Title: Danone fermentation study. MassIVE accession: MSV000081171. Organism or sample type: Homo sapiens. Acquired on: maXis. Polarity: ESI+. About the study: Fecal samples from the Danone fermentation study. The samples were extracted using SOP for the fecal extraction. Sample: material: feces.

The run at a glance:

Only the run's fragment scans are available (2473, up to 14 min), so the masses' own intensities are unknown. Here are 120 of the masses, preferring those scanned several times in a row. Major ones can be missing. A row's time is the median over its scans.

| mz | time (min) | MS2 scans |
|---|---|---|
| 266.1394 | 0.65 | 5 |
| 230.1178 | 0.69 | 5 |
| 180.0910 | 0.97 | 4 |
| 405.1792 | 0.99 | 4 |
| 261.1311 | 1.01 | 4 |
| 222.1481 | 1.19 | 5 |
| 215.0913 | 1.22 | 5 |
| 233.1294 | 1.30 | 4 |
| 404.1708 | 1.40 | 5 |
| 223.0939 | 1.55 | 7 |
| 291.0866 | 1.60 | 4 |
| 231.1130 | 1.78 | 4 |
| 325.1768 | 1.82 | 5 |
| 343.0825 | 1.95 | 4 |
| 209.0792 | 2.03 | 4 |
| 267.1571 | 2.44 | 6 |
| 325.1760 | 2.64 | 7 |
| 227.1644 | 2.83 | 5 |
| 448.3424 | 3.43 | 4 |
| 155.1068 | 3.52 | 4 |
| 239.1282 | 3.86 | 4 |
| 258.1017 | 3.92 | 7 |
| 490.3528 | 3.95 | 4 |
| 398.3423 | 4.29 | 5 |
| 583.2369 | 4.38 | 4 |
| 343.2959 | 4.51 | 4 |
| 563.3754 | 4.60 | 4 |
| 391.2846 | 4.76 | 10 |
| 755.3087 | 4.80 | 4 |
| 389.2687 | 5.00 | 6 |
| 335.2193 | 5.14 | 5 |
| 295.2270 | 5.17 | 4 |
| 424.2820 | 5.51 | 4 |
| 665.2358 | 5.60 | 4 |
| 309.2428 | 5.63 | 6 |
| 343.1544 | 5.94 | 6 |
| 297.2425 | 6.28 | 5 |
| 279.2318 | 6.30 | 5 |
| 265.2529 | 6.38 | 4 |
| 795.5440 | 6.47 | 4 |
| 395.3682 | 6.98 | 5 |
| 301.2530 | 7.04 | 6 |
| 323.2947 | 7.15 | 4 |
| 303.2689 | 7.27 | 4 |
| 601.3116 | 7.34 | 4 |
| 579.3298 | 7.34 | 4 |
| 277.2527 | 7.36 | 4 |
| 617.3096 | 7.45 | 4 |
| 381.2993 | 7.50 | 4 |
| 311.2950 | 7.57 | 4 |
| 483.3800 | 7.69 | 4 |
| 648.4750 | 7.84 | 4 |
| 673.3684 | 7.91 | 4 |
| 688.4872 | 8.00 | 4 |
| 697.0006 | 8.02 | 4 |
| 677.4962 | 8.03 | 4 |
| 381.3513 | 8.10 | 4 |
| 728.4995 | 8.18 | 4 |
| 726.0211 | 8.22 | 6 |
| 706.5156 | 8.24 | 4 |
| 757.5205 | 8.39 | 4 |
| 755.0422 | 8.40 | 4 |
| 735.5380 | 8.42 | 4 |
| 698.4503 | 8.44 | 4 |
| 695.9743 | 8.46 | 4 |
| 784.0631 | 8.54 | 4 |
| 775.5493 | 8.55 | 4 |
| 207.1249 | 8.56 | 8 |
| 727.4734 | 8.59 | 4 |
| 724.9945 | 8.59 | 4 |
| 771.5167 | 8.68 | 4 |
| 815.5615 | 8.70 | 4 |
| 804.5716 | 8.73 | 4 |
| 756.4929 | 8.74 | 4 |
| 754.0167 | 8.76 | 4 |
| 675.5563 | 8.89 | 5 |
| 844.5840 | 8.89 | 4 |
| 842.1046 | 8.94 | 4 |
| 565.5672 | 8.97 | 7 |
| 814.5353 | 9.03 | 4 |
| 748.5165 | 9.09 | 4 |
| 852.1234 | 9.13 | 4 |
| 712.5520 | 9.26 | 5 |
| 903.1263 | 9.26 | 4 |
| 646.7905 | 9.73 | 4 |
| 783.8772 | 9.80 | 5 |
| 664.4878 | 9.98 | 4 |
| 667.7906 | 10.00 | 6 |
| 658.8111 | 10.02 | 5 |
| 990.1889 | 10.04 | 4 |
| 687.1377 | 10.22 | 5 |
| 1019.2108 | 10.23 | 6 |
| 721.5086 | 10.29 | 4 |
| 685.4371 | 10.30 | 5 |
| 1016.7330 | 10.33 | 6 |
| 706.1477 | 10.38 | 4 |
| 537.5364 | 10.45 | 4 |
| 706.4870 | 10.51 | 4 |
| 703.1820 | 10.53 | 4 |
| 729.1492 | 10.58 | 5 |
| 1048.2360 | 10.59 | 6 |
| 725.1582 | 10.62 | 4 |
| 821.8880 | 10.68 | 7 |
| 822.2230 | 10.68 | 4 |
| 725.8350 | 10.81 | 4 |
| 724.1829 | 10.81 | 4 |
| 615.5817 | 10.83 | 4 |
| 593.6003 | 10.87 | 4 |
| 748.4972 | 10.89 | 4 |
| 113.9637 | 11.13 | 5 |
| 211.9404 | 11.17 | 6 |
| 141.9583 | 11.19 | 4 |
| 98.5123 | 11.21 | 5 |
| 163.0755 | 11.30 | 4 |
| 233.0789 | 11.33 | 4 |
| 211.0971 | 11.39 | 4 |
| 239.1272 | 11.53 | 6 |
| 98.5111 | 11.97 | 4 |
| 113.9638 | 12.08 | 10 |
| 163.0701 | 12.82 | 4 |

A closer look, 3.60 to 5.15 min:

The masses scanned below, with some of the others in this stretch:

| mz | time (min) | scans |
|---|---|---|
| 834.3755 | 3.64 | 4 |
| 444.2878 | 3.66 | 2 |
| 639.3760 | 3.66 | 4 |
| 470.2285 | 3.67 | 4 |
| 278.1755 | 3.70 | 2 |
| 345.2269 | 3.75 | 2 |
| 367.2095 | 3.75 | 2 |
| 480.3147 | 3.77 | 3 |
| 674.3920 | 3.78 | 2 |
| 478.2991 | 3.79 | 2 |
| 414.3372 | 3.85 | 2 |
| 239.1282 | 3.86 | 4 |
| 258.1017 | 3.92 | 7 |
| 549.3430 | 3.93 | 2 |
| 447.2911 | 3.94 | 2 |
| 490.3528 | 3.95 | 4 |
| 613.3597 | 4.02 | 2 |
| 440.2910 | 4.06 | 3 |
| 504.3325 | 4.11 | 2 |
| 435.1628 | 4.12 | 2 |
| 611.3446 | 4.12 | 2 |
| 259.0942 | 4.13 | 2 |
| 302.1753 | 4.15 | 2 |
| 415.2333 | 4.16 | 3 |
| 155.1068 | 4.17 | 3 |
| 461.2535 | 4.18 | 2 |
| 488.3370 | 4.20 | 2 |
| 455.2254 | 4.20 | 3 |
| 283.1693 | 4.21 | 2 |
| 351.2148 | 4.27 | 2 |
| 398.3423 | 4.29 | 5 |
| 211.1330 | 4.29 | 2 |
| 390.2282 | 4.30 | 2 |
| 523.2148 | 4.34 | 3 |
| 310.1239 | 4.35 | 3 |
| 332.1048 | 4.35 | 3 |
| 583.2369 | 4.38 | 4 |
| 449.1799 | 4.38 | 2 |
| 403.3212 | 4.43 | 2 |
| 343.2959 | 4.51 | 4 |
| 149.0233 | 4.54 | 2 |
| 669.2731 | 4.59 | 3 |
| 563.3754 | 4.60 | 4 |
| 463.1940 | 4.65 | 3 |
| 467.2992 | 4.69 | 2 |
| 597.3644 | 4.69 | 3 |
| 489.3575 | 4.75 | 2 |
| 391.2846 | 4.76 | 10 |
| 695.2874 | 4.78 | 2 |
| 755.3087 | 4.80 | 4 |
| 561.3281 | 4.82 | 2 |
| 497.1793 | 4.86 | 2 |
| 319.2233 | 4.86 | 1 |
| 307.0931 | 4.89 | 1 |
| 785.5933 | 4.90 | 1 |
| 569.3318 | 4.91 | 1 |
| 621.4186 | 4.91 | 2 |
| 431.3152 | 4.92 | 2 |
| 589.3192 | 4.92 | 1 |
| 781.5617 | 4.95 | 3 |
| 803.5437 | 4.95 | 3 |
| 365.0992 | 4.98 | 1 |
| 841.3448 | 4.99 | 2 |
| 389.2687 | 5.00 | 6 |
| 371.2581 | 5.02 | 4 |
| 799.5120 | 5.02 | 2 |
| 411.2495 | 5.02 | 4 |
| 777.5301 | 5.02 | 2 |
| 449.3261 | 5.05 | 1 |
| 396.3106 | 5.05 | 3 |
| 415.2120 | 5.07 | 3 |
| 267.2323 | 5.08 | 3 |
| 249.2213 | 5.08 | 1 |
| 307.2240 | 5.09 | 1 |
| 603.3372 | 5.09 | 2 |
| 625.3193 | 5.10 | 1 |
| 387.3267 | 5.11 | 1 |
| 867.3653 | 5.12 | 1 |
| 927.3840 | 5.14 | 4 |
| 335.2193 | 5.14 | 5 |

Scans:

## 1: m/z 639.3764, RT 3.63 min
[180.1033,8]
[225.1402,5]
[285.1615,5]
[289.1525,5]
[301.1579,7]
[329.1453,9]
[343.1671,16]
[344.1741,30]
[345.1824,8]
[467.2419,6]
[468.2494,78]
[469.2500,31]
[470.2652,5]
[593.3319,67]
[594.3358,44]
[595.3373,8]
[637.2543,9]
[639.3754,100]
C35H51N4O7+; most likely C35H50N4O7 as [M+H]+. No structure assigned. Class: Tetrapyrroles and derivatives.
Fragment ions:
301.1579 C22H21O+
329.1453 C13H21N4O6+
343.1671 C22H21N3O+•
344.1741 C19H24N2O4+•
468.2494 C26H34N3O5+
470.2652 C26H36N3O5+
593.3319 C33H45N4O6+
639.3754 C35H51N4O7+ (precursor)

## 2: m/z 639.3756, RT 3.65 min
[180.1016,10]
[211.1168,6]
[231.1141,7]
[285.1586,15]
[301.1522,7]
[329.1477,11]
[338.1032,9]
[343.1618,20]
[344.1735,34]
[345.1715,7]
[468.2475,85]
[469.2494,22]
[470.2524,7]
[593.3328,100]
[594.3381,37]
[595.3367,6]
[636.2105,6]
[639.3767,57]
C35H51N4O7+; most likely C35H50N4O7 as [M+H]+. No structure assigned.
Fragment ions:
180.1016 C10H14NO2+
329.1477 C15H23NO7+•
338.1032 C19H16NO5+
343.1618 C14H23N4O6+
344.1735 C19H24N2O4+•
345.1715 C21H21N4O+
593.3328 C33H45N4O6+
639.3767 C35H51N4O7+ (precursor)

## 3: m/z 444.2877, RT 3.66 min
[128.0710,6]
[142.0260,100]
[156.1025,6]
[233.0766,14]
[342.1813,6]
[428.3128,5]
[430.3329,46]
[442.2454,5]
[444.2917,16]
Small ions: 156.1025 C8H14NO2+, 128.0710 C6H10NO2+. Formula: undetermined. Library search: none.

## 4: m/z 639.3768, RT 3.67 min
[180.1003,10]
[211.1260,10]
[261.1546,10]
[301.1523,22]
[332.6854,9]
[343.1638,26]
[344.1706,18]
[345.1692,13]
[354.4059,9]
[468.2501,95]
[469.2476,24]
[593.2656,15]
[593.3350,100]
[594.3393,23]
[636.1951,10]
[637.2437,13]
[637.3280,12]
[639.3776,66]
C35H51N4O7+; most likely C35H50N4O7 as [M+H]+. No structure assigned. Class: Tetrapyrroles and derivatives. This scan alone may not settle the call.
Fragment ions:
301.1523 C14H23NO6+•
343.1638 C16H25NO7+•
344.1706 C16H26NO7+
345.1692 C20H25O5+
468.2501 C26H34N3O5+
469.2476 C27H35NO6+•
639.3776 C35H51N4O7+ (precursor)

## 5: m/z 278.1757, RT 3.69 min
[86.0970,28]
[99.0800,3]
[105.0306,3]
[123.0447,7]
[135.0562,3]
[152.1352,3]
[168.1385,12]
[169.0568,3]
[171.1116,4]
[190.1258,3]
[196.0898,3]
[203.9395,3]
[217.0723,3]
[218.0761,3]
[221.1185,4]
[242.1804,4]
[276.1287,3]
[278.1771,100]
Small ions: 168.1385 C10H18NO+, 123.0447 C7H7O2+, 86.0970 C5H12N+. Commonly read as 86.0970 (leucine or isoleucine immonium), though other structures fit. Ranked ion formulas (unconfirmed): C16H24NO3+, score 0.49. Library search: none.

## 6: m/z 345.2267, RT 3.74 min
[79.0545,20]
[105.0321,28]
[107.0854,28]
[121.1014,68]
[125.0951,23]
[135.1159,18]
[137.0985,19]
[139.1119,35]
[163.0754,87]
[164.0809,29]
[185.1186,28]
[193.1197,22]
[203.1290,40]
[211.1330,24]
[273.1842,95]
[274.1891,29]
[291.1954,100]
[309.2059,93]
C18H33O6+; most likely C18H32O6 as [M+H]+. No structure assigned.
Fragment ions:
79.0545 C6H7+
107.0854 C8H11+
121.1014 C9H13+
139.1119 C9H15O+
163.0754 C10H11O2+
211.1330 C12H19O3+
273.1842 C18H25O2+
291.1954 C18H27O3+
309.2059 C18H29O4+

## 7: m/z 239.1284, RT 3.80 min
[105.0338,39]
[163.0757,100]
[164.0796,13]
C13H19O4+; most likely C13H18O4 as [M+H]+. No structure assigned. Class: Benzene and substituted derivatives.
Fragment ions:
105.0338 C7H5O+
163.0757 C10H11O2+

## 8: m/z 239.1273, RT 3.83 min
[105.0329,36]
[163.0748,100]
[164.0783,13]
C13H19O4+; most likely C13H18O4 as [M+H]+. No structure assigned. Class: Benzene and substituted derivatives.
Fragment ions:
105.0329 C7H5O+
163.0748 C10H11O2+

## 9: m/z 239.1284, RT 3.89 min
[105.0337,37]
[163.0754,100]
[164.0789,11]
C13H19O4+; most likely C13H18O4 as [M+H]+. No structure assigned. Class: Benzene and substituted derivatives.
Fragment ions:
105.0337 C7H5O+
163.0754 C10H11O2+

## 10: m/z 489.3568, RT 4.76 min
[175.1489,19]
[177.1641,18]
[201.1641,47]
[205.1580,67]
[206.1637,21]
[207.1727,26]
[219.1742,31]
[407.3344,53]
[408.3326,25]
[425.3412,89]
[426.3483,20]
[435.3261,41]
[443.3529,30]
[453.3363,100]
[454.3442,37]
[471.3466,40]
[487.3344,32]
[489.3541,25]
C30H49O5+; most likely C30H48O5 as [M+H]+. No structure assigned. Class: Prenol lipids.
Fragment ions:
175.1489 C13H19+
177.1641 C13H21+
201.1641 C15H21+
205.1580 C14H21O+
219.1742 C15H23O+
425.3412 C29H45O2+
426.3483 C29H46O2+•
435.3261 C30H43O2+
443.3529 C29H47O3+
453.3363 C30H45O3+
454.3442 C30H46O3+•
471.3466 C30H47O4+
489.3541 C30H49O5+ (precursor)
Structure candidates for C30H48O5 [M+H]+, most likely first:
8% euscaphic acid, CC1CCC2(C(=O)O)CCC3(C)C(=CCC4C5(C)CC(O)C(O)C(C)(C)C5CCC43C)C2C1(C)O
6% bayogenin, CC1(C)CCC2(C(=O)O)CCC3(C)C(=CCC4C5(C)CC(O)C(O)C(C)(CO)C5CCC43C)C2C1
6% Asiatic Acid, CC1CCC2(C(=O)O)CCC3(C)C(=CCC4C5(C)CC(O)C(O)C(C)(CO)C5CCC43C)C2C1C
6% Madasiatic acid, CC1CCC2(C(=O)O)CCC3(C)C(=CCC4C5(C)CC(O)C(O)C(C)(C)C5C(O)CC43C)C2C1C
74% not listed

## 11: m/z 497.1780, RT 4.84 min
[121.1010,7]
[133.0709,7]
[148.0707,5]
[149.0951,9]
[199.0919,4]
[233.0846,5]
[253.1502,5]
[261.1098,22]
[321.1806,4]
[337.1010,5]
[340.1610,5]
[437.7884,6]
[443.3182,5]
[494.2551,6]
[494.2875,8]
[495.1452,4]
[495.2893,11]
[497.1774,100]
Ion formula probably C25H30NaO9+. This scan alone may not settle the call.

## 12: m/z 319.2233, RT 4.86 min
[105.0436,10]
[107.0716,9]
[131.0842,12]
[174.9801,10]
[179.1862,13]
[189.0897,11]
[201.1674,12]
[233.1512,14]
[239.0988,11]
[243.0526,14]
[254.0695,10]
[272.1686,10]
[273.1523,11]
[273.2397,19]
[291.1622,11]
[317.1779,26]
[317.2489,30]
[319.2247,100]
Formula: undetermined. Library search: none.

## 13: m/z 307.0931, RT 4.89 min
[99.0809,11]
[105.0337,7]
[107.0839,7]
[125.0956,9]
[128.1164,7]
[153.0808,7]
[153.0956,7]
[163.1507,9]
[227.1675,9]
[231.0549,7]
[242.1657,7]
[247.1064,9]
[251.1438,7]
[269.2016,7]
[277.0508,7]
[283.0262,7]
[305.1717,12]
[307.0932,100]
Ion formula probably C17H16NaO4+. This scan alone may not settle the call.

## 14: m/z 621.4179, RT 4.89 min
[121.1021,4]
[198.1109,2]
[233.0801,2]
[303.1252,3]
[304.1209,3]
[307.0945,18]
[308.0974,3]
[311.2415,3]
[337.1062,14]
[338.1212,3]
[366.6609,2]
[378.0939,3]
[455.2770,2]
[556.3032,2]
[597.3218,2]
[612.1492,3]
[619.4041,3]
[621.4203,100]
The ion is C30H62NaO11+. Another ion of the same compound would help confirm this.

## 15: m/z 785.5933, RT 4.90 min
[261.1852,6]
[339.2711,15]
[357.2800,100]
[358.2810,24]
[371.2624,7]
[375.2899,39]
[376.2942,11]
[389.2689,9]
The ion is C48H81O8+. This scan alone may not settle the call.
Fragment ions:
261.1852 C17H25O2+
357.2800 C24H37O2+
375.2899 C24H39O3+
389.2689 C24H37O4+

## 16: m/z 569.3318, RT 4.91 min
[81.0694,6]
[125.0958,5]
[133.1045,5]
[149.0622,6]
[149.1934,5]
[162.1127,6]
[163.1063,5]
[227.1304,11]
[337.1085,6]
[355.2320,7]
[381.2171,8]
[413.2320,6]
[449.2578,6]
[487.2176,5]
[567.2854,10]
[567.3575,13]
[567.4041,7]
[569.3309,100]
Ion formula probably C28H50NaO10+. Another ion of the same compound would help confirm this.

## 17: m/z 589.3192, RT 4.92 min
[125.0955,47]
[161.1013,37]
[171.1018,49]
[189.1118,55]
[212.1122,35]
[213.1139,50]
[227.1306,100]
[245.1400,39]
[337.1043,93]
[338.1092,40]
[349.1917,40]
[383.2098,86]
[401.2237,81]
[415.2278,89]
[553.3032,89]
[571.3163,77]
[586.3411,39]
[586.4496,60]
Small ions: 171.1018 C9H15O3+. Formula: undetermined. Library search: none.

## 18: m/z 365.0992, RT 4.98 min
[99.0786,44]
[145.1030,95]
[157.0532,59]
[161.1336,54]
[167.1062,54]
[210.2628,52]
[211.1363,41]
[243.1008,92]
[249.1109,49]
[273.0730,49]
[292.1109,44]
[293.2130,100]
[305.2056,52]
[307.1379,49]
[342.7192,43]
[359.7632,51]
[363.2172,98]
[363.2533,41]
Ion formula probably C19H18NaO6+. This scan alone may not settle the call.

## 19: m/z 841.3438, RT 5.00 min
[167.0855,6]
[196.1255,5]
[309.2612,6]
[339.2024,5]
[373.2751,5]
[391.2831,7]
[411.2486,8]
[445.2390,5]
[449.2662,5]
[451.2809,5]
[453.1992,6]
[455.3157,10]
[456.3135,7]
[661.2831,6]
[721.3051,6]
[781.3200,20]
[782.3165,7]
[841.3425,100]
Ion formula probably C38H58NaO19+. This scan alone may not settle the call.
Fragment ions:
167.0855 C13H11+
196.1255 C15H16+•
339.2024 C15H31O8+
373.2751 C24H37O3+
445.2390 C29H33O4+
449.2662 C27H38NaO4+
451.2809 C27H40NaO4+
455.3157 C29H43O4+
661.2831 C32H46NaO13+
841.3425 C38H58NaO19+ (precursor)

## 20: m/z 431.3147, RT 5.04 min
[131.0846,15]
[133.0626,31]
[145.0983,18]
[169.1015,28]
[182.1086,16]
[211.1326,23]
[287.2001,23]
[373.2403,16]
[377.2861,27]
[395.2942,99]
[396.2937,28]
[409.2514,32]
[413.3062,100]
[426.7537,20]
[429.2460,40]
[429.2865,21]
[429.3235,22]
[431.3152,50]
Ion formula probably C27H43O4+.

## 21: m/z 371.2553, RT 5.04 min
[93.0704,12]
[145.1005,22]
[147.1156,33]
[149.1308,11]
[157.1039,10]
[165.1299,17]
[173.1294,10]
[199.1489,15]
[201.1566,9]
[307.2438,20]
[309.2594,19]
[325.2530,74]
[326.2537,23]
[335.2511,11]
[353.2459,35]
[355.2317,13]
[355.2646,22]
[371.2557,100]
Ion formula probably C22H36NaO3+.

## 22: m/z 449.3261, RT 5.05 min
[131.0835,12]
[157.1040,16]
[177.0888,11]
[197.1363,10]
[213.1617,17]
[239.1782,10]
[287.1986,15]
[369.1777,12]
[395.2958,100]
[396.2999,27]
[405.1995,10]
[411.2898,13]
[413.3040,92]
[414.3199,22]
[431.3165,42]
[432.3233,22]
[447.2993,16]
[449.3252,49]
The ion is C27H45O5+.
Fragment ions:
395.2958 C27H39O2+
413.3040 C27H41O3+
431.3165 C27H43O4+
432.3233 C27H44O4+•
449.3252 C27H45O5+ (precursor)

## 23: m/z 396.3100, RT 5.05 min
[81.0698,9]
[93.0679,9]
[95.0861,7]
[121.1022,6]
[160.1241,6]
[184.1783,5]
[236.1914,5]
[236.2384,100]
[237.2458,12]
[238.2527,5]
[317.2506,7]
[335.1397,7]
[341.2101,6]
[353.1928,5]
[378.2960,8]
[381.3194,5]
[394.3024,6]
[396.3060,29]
Ion formula probably C23H42NO4+.

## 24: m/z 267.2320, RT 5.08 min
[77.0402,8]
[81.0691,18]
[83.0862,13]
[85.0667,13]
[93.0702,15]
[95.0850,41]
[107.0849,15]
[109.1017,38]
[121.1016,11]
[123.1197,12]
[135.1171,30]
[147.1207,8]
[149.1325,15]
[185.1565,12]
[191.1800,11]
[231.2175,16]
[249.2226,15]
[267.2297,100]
Precursor loses H2O to 249.2226. Ranked ion formulas (unconfirmed): C17H31O2+, score 0.89. If C17H31O2+: assigned product ions: 191.1800 C14H23+, 149.1325 C11H17+, 135.1171 C10H15+, 121.1016 C9H13+, 109.1017 C8H13+, 107.0849 C8H11+, 95.0850 C7H11+, 93.0702 C7H9+, 83.0862 C6H11+, 81.0691 C6H9+. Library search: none.

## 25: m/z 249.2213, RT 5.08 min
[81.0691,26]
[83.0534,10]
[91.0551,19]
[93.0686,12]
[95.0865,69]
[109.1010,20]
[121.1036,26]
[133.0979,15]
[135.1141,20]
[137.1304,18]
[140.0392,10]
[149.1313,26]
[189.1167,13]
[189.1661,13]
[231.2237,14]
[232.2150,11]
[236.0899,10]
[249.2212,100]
Ion formula probably C17H29O+.

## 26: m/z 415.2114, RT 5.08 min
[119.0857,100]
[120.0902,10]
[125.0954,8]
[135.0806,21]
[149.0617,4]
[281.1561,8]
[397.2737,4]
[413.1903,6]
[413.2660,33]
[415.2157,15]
C24H31O6+; most likely C24H30O6 as [M+H]+. No structure assigned.
Fragment ions:
119.0857 C9H11+
125.0954 C8H13O+
135.0806 C9H11O+
415.2157 C24H31O6+ (precursor)
Structure candidates for C24H30O6 [M+H]+, most likely first:
14% Austinoneol, C=C1C2(C)CC3=C(C)C4(C=CC(=O)OC4(C)C)CCC3(C)C1(C(=O)OC)C(=O)C2O
86% not listed

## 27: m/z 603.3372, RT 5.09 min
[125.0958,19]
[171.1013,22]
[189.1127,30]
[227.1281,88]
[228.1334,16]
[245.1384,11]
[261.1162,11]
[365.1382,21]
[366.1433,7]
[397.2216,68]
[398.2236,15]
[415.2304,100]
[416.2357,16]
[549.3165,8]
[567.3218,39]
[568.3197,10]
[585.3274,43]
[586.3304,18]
The ion is C30H51O12+. This scan alone may not settle the call.
Fragment ions:
125.0958 C8H13O+
171.1013 C9H15O3+
189.1127 C9H17O4+
227.1281 C12H19O4+
245.1384 C12H21O5+
397.2216 C21H33O7+
585.3274 C30H49O11+

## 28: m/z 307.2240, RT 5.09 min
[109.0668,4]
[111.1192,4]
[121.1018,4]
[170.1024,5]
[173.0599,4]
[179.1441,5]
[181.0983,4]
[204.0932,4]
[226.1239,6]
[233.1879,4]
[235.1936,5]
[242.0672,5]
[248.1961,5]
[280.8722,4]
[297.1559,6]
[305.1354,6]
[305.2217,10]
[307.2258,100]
The ion is C17H32NaO3+. Another ion of the same compound would help confirm this.

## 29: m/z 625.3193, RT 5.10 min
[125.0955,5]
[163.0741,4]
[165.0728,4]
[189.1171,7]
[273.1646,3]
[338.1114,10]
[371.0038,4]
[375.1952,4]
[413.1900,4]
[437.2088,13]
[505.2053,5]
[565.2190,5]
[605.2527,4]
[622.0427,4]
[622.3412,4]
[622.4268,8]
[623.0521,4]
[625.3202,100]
Ion formula probably C30H50NaO12+. This scan alone may not settle the call.

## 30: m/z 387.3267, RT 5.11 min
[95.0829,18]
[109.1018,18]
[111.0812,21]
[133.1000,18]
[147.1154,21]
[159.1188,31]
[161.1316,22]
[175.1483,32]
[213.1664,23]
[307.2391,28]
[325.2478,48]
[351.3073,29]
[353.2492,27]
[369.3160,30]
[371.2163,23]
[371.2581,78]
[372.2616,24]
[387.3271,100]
Ion formula probably C26H43O2+. This scan alone may not settle the call.

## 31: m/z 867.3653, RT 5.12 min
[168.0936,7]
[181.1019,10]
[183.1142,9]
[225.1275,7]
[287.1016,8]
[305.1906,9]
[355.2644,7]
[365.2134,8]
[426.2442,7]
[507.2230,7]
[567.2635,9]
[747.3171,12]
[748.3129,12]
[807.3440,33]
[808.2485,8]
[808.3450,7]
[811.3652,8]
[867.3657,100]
Ion formula probably C40H60NaO19+. This scan alone may not settle the call.
Fragment ions:
168.0936 C13H12+•
181.1019 C14H13+
225.1275 C16H17O+
305.1906 C22H25O+
355.2644 C24H35O2+
507.2230 C26H35O10+
867.3657 C40H60NaO19+ (precursor)

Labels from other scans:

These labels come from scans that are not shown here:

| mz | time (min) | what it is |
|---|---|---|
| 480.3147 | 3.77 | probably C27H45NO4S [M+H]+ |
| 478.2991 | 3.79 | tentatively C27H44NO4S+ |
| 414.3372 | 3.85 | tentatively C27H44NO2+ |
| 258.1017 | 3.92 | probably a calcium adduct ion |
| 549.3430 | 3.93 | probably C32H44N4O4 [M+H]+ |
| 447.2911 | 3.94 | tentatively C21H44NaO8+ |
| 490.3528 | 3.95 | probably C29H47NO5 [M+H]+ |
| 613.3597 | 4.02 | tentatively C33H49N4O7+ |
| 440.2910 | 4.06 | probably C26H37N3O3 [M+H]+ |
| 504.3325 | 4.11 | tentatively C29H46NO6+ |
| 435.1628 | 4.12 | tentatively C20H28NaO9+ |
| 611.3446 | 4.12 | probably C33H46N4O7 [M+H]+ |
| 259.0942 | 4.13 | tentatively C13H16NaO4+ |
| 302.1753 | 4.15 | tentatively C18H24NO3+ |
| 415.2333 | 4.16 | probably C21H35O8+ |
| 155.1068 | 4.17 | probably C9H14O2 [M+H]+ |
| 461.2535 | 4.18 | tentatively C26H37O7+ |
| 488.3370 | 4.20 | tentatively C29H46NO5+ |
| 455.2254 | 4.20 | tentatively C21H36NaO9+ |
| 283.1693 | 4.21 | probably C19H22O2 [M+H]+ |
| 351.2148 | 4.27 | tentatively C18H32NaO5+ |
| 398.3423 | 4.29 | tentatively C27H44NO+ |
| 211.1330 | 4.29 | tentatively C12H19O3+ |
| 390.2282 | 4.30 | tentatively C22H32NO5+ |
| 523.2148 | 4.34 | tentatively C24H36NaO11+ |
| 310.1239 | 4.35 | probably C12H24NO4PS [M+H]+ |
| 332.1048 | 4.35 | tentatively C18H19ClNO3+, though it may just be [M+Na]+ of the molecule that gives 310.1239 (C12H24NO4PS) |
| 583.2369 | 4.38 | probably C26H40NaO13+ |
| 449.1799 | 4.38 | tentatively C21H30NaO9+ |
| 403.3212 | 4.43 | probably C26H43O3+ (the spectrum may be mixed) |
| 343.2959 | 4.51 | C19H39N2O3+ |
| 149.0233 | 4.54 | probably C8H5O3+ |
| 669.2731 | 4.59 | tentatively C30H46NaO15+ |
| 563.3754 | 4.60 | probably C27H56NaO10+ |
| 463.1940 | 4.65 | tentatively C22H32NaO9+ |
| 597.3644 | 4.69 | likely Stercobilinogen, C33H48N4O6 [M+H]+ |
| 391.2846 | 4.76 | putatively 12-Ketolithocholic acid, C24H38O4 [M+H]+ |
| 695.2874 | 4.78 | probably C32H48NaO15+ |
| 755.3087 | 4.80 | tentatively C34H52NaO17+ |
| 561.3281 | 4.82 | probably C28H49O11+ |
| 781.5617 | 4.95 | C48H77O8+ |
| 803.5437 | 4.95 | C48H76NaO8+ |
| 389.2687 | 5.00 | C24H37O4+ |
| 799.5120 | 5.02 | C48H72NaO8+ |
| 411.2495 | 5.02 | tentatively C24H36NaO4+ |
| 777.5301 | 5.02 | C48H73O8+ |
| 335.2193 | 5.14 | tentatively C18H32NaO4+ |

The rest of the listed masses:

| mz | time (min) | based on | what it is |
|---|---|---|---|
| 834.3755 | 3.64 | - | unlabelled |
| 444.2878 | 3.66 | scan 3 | unlabelled |
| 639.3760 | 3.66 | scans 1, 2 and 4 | probably C35H50N4O7 [M+H]+ |
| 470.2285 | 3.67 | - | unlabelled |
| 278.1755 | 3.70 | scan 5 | unlabelled |
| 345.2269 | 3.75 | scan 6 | probably C18H32O6 [M+H]+ |
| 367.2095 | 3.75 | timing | probably [M+Na]+ of the molecule that gives 345.2269 (C18H32O6) |
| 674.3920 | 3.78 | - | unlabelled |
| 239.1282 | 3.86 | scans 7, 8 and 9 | probably C13H18O4 [M+H]+ |
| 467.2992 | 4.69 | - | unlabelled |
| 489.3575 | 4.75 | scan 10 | probably C30H48O5 [M+H]+ |
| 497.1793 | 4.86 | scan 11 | tentatively C25H30NaO9+ |
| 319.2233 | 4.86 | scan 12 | unlabelled |
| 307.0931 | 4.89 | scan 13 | tentatively C17H16NaO4+ |
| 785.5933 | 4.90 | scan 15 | probably C48H81O8+ |
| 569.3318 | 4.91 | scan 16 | tentatively C28H50NaO10+ |
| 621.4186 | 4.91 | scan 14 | probably C30H62NaO11+ |
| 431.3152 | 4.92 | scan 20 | tentatively C27H43O4+ |
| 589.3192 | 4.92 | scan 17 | unlabelled |
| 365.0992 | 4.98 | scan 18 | tentatively C19H18NaO6+ |
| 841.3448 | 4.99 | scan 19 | tentatively C38H58NaO19+ |
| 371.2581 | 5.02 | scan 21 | tentatively C22H36NaO3+ |
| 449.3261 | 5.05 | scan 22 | C27H45O5+ |
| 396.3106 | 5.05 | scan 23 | tentatively C23H42NO4+ |
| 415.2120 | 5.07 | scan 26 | probably C24H30O6 [M+H]+ |
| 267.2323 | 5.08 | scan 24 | unlabelled |
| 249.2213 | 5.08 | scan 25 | tentatively C17H29O+ |
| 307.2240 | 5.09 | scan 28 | probably C17H32NaO3+ |
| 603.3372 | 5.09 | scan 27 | probably C30H51O12+ |
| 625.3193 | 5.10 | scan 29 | tentatively C30H50NaO12+ |
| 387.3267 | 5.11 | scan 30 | tentatively C26H43O2+ |
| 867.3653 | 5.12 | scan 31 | tentatively C40H60NaO19+ |
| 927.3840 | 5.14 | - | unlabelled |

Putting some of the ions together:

- At 3.75 min, 2 masses probably come from one molecule, C18H32O6: 345.2269 [M+H]+ and 367.2095 [M+Na]+.